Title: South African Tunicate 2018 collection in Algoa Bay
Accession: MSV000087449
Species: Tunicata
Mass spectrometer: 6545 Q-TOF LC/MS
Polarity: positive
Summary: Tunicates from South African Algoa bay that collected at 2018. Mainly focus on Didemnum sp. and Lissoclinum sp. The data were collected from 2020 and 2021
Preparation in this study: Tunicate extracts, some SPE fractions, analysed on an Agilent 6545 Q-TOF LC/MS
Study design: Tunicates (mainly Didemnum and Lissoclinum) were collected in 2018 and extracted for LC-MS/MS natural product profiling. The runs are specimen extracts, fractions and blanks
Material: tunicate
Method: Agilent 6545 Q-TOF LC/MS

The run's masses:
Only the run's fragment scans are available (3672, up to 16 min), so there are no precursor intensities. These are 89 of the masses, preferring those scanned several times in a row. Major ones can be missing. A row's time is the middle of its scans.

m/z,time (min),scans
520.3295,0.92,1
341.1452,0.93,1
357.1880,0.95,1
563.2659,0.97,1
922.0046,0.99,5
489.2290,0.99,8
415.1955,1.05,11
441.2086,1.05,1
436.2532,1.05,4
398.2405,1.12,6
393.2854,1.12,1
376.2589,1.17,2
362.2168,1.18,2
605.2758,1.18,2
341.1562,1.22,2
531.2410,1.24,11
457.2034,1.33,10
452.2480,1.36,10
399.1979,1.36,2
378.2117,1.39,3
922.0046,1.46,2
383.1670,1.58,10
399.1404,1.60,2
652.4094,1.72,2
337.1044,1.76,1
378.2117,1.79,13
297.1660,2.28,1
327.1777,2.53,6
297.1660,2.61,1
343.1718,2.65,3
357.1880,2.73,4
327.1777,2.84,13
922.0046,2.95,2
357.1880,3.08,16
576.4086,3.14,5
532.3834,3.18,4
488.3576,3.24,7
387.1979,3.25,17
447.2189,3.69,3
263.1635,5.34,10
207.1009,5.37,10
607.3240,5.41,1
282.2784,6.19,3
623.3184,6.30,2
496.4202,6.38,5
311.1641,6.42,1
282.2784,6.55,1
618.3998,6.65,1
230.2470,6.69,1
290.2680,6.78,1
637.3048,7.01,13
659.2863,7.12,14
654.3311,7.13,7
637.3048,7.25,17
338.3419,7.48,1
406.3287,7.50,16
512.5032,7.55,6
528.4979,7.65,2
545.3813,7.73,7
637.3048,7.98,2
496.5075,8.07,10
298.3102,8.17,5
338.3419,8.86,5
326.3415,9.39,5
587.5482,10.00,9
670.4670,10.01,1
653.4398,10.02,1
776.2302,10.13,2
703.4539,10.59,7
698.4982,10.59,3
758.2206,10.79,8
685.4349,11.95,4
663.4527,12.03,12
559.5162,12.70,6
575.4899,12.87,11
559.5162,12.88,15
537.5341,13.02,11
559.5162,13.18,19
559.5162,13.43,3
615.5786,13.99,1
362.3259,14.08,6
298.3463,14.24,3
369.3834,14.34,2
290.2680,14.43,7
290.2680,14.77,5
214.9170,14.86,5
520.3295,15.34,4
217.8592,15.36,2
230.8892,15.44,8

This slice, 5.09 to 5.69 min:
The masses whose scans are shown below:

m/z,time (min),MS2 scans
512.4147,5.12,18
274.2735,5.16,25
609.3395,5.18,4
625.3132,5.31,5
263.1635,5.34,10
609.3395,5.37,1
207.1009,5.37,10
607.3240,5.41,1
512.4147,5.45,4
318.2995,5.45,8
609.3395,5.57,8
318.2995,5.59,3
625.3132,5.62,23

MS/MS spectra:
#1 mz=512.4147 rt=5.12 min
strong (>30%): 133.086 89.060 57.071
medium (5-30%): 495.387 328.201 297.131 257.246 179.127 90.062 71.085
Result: [M+NH4]+ of C26H54O8; a weak lead is Dodecylheptaglycol, CCCCCCCCCCCCOCCOCCOCCOCCOCCOCCOCCO or something close to it. Class: Organooxygen compounds.
Fragment ions:
- 495.387 C26H55O8+ (NH3 lost)
- 257.246 C16H33O2+
- 179.127 C8H19O4+
- 133.086 C6H13O3+
- 89.060 C4H9O2+
- 71.085 C5H11+

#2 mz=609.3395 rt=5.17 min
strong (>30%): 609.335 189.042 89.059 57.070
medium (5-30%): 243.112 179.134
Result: Ion formula probably C34H50NaO8+. A better scan would help confirm this.
Fragment ions:
- 609.335 C34H50NaO8+ precursor
- 57.070 C4H9+

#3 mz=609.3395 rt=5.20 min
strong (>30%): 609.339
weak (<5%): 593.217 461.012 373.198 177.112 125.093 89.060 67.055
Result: Ion formula probably C34H50NaO8+.
Fragment ions:
- 609.339 C34H50NaO8+ precursor
- 373.198 C20H30NaO5+
- 125.093 C6H14NaO+
- 67.055 C5H7+

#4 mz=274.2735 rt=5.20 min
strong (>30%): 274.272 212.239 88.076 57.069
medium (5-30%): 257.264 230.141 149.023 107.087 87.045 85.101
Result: Ion formula probably C16H36NO2+. A better scan would help confirm this.
Fragment ions:
- 274.272 C16H36NO2+ precursor
- 88.076 C4H10NO+
- 85.101 C6H13+
- 57.069 C4H9+

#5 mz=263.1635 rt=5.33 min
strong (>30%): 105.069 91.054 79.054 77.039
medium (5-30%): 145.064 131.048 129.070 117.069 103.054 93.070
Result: Ion C16H23O3+, likely [M+H]+ of C16H22O3; structure open.
Fragment ions:
- 145.064 C10H9O+
- 131.048 C9H7O+
- 129.070 C10H9+
- 117.069 C9H9+
- 103.054 C8H7+
- 93.070 C7H9+
- 91.054 C7H7+
- 79.054 C6H7+
- 77.039 C6H5+

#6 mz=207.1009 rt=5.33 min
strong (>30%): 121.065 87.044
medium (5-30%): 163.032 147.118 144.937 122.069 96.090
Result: Ion formula probably C12H15O3+. A better scan would help confirm this.
Fragment ions:
- 121.065 C8H9O+ (C4H6O2 lost)
- 87.044 C4H7O2+

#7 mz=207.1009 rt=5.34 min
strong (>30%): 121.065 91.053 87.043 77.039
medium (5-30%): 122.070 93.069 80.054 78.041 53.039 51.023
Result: Ion formula C12H15O3+; adduct and structure open. A better scan would help confirm this.
Fragment ions:
- 121.065 C8H9O+ (C4H6O2 lost)
- 93.069 C7H9+
- 77.039 C6H5+
- 53.039 C4H5+
- 51.023 C4H3+

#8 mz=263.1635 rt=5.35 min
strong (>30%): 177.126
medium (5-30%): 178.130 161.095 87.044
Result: Ion formula C16H23O3+; adduct and structure open. A better scan would help confirm this.

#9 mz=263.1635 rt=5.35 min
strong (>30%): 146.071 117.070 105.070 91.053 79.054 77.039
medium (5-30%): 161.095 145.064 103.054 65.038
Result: Ion C16H23O3+, likely [M+H]+ of C16H22O3; structure open.
Fragment ions:
- 145.064 C10H9O+
- 117.070 C9H9+
- 105.070 C8H9+
- 103.054 C8H7+
- 91.053 C7H7+
- 79.054 C6H7+
- 77.039 C6H5+
- 65.038 C5H5+

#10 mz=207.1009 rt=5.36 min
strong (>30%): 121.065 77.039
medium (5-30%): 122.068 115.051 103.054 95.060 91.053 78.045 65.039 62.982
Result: Ion formula C12H15O3+; adduct and structure open. A better scan would help confirm this.
Fragment ions:
- 121.065 C8H9O+ (C4H6O2 lost)
- 103.054 C8H7+
- 77.039 C6H5+
- 65.039 C5H5+

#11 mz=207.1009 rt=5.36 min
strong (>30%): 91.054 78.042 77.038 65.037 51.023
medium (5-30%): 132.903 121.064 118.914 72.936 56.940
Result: Ion formula probably C12H15O3+.
Fragment ions:
- 121.064 C8H9O+ (C4H6O2 lost)
- 91.054 C7H7+
- 77.038 C6H5+
- 51.023 C4H3+

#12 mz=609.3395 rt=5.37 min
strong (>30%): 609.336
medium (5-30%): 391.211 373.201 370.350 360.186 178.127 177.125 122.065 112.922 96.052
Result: Tentatively Cc1cc(CCC(=O)OCCOCCOCCOC(=O)CCc2cc(C)c(O)c(C(C)(C)C)c2)cc(C(C)(C)C)c1O (C34H50O8, [M+Na]+).

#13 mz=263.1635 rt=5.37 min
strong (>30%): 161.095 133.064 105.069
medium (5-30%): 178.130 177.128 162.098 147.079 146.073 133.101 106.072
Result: Ion formula probably C16H23O3+.
Fragment ions:
- 177.128 C12H17O+ (C4H6O2 lost)
- 161.095 C11H13O+
- 147.079 C10H11O+
- 146.073 C10H10O+•
- 133.101 C10H13+
- 133.064 C9H9O+
- 105.069 C8H9+

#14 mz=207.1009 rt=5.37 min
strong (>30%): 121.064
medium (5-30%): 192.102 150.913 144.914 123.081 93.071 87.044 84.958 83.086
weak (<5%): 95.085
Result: Ion formula C12H15O3+; adduct and structure open. A better scan would help confirm this.

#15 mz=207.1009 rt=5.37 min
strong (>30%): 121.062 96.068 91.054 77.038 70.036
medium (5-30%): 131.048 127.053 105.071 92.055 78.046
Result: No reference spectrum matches. Formula: undetermined. Small ions: 91.054 C7H7+. Possible markers: 91.054 (benzyl or tropylium).

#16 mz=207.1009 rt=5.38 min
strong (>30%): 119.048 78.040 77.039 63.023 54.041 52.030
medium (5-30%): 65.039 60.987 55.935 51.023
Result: Ion C12H15O3+, likely [M+H]+ of C12H14O3; structure open. A better scan would help confirm this.
Fragment ions:
- 77.039 C6H5+
- 65.039 C5H5+
- 63.023 C5H3+
- 51.023 C4H3+

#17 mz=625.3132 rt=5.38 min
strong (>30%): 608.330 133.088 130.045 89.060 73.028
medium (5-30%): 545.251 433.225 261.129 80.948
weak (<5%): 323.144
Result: Ion formula probably C34H50KO8+. Another ion of the same compound would help confirm this.

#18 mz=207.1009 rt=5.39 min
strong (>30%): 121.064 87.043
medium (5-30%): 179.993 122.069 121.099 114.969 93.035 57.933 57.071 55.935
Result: Ion formula C12H15O3+; adduct and structure open. A better scan would help confirm this.

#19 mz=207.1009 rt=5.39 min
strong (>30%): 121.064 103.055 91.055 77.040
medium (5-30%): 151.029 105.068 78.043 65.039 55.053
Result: Ion formula probably C12H15O3+. A better scan would help confirm this.
Fragment ions:
- 121.064 C8H9O+ (C4H6O2 lost)
- 103.055 C8H7+
- 91.055 C7H7+
- 77.040 C6H5+
- 65.039 C5H5+

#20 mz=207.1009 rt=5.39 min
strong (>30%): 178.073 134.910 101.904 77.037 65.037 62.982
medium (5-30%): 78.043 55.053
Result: Ion formula probably C12H15O3+. A better scan would help confirm this. Much of the strong signal is not assigned to this ion.

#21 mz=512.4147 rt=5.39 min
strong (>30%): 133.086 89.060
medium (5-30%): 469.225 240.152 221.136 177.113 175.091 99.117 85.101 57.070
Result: [M+NH4]+ of C26H54O8; a weak lead is Dodecylheptaglycol, CCCCCCCCCCCCOCCOCCOCCOCCOCCOCCOCCO or something close to it. Class: Organooxygen compounds.
Fragment ions:
- 177.113 C8H17O4+
- 133.086 C6H13O3+
- 99.117 C7H15+
- 89.060 C4H9O2+
- 85.101 C6H13+
- 57.070 C4H9+

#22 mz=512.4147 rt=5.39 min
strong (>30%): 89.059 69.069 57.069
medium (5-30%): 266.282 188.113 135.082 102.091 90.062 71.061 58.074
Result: Ion formula probably C26H58NO8+.

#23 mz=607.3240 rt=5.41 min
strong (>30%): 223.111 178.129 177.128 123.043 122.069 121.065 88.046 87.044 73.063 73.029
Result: Ion C34H48NaO8+, likely [M+Na]+ of C34H48O8; structure open. Another ion of the same compound would help confirm this.
Fragment ions:
- 223.111 C16H15O+
- 177.128 C12H17O+
- 121.065 C8H9O+
- 87.044 C4H7O2+
- 73.029 C3H5O2+

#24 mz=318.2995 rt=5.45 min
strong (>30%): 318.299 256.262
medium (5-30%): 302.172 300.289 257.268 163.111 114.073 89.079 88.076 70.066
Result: Ion formula probably C18H40NO3+.
Fragment ions:
- 318.299 C18H40NO3+ precursor
- 300.289 C18H38NO2+ (H2O lost)
- 256.262 C16H34NO+ (C2H6O2 lost)
- 88.076 C4H10NO+
- 70.066 C4H8N+

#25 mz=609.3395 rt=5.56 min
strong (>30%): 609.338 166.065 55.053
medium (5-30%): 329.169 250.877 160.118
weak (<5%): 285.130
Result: Ion formula probably C34H50NaO8+. A better scan would help confirm this.

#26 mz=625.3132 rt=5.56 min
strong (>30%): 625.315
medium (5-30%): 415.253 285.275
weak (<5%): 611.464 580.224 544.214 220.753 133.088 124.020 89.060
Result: Ion formula probably C34H50KO8+. Another ion of the same compound would help confirm this.

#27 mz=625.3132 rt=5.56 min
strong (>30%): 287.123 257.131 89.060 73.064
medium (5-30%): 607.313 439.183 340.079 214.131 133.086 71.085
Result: Ion formula probably C34H50KO8+. Another ion of the same compound would help confirm this.

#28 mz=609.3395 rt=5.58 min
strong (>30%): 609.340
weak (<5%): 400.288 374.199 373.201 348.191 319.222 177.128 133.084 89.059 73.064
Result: Ion formula C34H50NaO8+; adduct and structure open. Another ion of the same compound would help confirm this.

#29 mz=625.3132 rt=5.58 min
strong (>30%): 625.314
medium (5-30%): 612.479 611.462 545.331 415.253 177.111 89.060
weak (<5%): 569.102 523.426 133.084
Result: Ion formula probably C34H50KO8+. Another ion of the same compound would help confirm this.

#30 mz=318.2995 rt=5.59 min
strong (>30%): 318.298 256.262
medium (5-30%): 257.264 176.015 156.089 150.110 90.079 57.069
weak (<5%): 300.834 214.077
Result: Ion formula probably C18H40NO3+.
Fragment ions:
- 318.298 C18H40NO3+ precursor
- 256.262 C16H34NO+ (C2H6O2 lost)

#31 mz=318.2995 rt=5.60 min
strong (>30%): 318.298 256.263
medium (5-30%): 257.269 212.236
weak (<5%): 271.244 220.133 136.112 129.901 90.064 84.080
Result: Ion formula probably C18H40NO3+.
Fragment ions:
- 318.298 C18H40NO3+ precursor
- 256.263 C16H34NO+ (C2H6O2 lost)
- 212.236 C14H30N+
- 136.112 C9H14N+
- 84.080 C5H10N+
Ranked candidates for C18H39NO3 [M+H]+:
- 0.11 2-[dodecyl(2-hydroxyethyl)amino]butane-1,4-diol, CCCCCCCCCCCCN(CCO)C(CO)CCO
- 0.89 other

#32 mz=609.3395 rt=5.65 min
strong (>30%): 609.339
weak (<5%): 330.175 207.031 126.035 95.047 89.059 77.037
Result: Ion formula probably C34H50NaO8+. A better scan would help confirm this.
Fragment ions:
- 609.339 C34H50NaO8+ precursor
- 95.047 C4H8NaO+

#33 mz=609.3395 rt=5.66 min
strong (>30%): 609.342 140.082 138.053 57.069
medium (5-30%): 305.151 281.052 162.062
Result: Tentatively Cc1cc(CCC(=O)OCCOCCOCCOC(=O)CCc2cc(C)c(O)c(C(C)(C)C)c2)cc(C(C)(C)C)c1O (C34H50O8, [M+Na]+). Class: Benzene and substituted derivatives. Another ion of the same compound would help confirm this.
Fragment ions:
- 609.342 C34H50NaO8+ precursor
- 305.151 C19H22NaO2+
- 57.069 C4H9+

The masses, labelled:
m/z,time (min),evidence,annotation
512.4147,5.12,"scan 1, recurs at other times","tentatively Dodecylheptaglycol or an isomer, C26H54O8 [M+NH4]+, usually a lab contaminant (perhaps background, or a peak's tail)"
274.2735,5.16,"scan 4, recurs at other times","tentatively C16H36NO2+ (perhaps background, or a peak's tail)"
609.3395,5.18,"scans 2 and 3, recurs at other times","tentatively C34H50NaO8+ (perhaps background, or a peak's tail)"
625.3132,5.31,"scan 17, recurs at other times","tentatively C34H50KO8+ (perhaps background, or a peak's tail)"
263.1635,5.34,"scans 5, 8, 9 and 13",probably C16H22O3 [M+H]+
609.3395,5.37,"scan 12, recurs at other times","tentatively Cc1cc(CCC(=O)OCCOCCOCCOC(=O)CCc2cc(C)c(O)c(C(C)(C)C)c2)cc(C(C)(C)C)c1O, C34H50O8 [M+Na]+, usually a lab contaminant (perhaps background, or a peak's tail)"
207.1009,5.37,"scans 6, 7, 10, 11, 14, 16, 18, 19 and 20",probably C12H14O3 [M+H]+
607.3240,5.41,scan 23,probably C34H48O8 [M+Na]+
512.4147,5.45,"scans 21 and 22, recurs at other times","tentatively Dodecylheptaglycol or an isomer, C26H54O8 [M+NH4]+, usually a lab contaminant (perhaps background, or a peak's tail)"
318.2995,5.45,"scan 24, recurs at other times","tentatively C18H40NO3+ (perhaps background, or a peak's tail)"
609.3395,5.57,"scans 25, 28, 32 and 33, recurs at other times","tentatively Cc1cc(CCC(=O)OCCOCCOCCOC(=O)CCc2cc(C)c(O)c(C(C)(C)C)c2)cc(C(C)(C)C)c1O, C34H50O8 [M+Na]+, usually a lab contaminant (perhaps background, or a peak's tail)"
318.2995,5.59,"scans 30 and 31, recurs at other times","tentatively C18H40NO3+ (perhaps background, or a peak's tail)"
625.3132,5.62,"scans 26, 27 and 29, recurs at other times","tentatively C34H50KO8+ (perhaps background, or a peak's tail)"